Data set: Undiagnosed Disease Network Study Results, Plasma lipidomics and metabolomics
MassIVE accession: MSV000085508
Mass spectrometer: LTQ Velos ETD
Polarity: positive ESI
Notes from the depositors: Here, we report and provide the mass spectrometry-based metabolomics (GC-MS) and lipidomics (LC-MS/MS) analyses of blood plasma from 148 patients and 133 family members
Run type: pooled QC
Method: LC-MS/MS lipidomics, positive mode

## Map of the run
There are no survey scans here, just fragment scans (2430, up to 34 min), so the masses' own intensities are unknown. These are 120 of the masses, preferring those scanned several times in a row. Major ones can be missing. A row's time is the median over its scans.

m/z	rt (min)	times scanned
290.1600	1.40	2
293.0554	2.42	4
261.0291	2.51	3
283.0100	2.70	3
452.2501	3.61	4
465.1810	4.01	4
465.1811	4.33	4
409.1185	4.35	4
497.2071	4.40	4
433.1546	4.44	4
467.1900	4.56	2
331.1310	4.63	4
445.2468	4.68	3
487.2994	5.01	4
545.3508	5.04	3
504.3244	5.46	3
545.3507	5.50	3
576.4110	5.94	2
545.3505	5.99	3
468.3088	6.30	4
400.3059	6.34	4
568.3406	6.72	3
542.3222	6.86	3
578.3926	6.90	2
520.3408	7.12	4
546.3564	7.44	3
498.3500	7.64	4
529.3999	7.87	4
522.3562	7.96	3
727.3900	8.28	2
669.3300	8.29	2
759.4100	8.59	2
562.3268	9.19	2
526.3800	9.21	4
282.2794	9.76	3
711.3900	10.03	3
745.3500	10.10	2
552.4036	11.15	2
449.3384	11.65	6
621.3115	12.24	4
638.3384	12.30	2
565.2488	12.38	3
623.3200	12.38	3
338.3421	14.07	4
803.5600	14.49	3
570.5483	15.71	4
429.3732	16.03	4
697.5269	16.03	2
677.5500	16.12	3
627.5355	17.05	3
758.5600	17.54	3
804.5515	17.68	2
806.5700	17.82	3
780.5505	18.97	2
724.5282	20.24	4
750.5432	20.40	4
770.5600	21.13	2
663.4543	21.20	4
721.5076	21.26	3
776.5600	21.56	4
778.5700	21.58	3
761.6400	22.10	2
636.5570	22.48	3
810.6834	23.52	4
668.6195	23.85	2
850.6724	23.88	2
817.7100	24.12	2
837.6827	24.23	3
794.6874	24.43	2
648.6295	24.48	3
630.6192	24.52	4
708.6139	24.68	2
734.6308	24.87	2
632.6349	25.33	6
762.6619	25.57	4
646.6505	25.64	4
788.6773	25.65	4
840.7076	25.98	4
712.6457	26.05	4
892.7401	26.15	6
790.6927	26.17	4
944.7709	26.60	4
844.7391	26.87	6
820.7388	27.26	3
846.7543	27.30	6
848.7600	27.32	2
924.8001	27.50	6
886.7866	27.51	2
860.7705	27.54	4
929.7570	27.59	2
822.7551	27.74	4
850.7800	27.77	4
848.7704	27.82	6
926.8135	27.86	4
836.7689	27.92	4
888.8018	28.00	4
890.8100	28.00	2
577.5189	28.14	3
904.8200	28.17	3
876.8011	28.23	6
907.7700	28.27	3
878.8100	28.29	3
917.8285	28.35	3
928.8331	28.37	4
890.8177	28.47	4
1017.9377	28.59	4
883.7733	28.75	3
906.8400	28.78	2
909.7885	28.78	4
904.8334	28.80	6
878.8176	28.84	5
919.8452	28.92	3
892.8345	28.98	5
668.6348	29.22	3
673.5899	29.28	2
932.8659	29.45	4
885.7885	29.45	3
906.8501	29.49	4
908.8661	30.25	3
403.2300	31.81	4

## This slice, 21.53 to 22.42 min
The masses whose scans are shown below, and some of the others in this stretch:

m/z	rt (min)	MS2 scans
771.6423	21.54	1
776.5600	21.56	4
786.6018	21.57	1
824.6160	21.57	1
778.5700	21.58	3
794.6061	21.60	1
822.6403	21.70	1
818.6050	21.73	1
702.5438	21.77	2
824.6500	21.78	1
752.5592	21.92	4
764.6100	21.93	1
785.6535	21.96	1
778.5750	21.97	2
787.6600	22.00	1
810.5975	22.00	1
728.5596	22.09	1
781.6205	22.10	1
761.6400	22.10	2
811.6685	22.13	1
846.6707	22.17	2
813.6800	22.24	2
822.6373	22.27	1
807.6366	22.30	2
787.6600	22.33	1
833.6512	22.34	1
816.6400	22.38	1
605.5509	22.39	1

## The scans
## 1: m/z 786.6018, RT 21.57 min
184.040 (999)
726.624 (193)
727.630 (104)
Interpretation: Ion formula probably C44H85NO8P+. Likely class: Glycerophospholipids.
Peak assignments:
  184.040 C11H6NO2+

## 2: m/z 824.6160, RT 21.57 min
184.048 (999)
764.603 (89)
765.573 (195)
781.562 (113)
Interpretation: Ion formula probably C47H87NO8P+. A better scan would help confirm this.

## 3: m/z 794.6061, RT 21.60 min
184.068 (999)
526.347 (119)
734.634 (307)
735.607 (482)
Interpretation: Ion formula C46H85NO7P+; adduct and structure open. Much of the strong signal is not assigned to this ion.

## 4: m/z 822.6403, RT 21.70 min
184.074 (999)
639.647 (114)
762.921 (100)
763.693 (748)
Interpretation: [M+H]+ of PC O-40:5, C48H88NO7P (rule-based lipid annotation). Sum composition; the individual chains are not resolved.
Peak assignments:
  184.074 C5H15NO4P+
  639.647 C45H83O+

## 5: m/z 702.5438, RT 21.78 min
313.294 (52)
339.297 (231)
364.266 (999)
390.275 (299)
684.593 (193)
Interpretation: Ion formula probably C39H77NO7P+. A better scan would help confirm this.

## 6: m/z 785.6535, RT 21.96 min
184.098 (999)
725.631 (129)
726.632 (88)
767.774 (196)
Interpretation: C45H90N2O6P+; most likely C45H89N2O6P as [M+H]+. No structure assigned. A better scan would help confirm this.
Peak assignments:
  184.098 C9H14NO3+
  725.631 C43H86N2O4P+ loss of C2H4O2

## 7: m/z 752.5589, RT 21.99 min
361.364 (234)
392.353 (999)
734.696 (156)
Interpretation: Ion formula C43H79NO7P+; adduct and structure open. Likely class: Glycerophospholipids. A better scan would help confirm this.
Peak assignments:
  392.353 C25H46NO2+

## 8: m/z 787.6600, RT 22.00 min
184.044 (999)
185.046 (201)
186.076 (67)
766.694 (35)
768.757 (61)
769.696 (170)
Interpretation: Ion formula probably C45H90N2O6P+. What was isolated is the M+2 isotope of that ion.

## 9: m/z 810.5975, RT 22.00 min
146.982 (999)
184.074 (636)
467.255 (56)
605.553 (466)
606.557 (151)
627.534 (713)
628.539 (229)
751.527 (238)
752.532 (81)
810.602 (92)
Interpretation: Ion formula C44H86NNaO8P+; adduct and structure open. A better scan would help confirm this.
Peak assignments:
  146.982 C2H5NaO4P+
  467.255 C23H41NaO6P+
  605.553 C39H73O4+
  751.527 C41H77NaO8P+ loss of C3H9N
  810.602 C44H86NNaO8P+ precursor

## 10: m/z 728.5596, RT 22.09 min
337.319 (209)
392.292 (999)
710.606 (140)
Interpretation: Ion formula probably C41H79NO7P+. Likely class: Glycerophospholipids.
Peak assignments:
  392.292 C20H43NO4P+

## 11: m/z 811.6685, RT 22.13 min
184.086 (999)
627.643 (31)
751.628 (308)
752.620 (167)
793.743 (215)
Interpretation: C47H92N2O6P+; most likely C47H91N2O6P as [M+H]+. No structure assigned. A better scan would help confirm this.
Peak assignments:
  751.628 C45H86NO5P+•
  752.620 C44H85N2O5P+•

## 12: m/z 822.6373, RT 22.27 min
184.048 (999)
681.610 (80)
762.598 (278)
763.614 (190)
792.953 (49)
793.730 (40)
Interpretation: Ion formula probably C48H89NO7P+. A better scan would help confirm this.

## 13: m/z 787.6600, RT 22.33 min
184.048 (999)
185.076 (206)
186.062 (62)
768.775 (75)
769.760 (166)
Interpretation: Ion formula probably C45H90N2O6P+. What was isolated is the M+2 isotope of that ion.

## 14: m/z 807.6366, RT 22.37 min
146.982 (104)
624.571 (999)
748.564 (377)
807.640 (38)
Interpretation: A weak lead: SM 40:2;O2, C45H89N2O6P, [M+Na]+.
Peak assignments:
  146.982 C2H5NaO4P+
  748.564 C42H80NNaO6P+ loss of C3H9N
  807.640 C45H89N2NaO6P+ precursor

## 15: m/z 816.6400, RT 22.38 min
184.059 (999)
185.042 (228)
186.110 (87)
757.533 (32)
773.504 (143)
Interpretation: Ion formula probably C46H89NO8P+. What was isolated is the M+2 isotope of that ion.

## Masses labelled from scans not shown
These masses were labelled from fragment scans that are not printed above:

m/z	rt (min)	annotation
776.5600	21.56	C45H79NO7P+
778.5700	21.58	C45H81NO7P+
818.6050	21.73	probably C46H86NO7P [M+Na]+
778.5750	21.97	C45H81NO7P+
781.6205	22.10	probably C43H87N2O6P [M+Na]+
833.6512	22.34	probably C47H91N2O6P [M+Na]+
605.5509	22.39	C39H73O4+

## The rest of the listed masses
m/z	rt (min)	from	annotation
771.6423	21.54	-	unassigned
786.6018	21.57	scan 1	tentatively C44H85NO8P+
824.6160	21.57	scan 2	tentatively C47H87NO8P+
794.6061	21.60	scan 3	probably C46H85NO7P+ (the spectrum may be mixed)
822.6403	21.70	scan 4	PC O-40:5, C48H88NO7P [M+H]+
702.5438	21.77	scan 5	tentatively C39H77NO7P+
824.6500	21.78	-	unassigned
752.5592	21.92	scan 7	probably C43H79NO7P+
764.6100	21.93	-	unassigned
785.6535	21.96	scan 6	probably C45H89N2O6P [M+H]+
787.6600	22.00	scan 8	perhaps an isotope peak of C45H90N2O6P+
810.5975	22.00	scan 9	probably C44H86NNaO8P+
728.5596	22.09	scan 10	tentatively C41H79NO7P+
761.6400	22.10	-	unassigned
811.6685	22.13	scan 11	probably C47H91N2O6P [M+H]+
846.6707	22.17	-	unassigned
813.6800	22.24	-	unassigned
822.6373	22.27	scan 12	tentatively C48H89NO7P+
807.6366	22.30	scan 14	tentatively SM 40:2;O2, C45H89N2O6P [M+Na]+
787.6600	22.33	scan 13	perhaps an isotope peak of C45H90N2O6P+
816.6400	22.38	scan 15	perhaps an isotope peak of C46H89NO8P+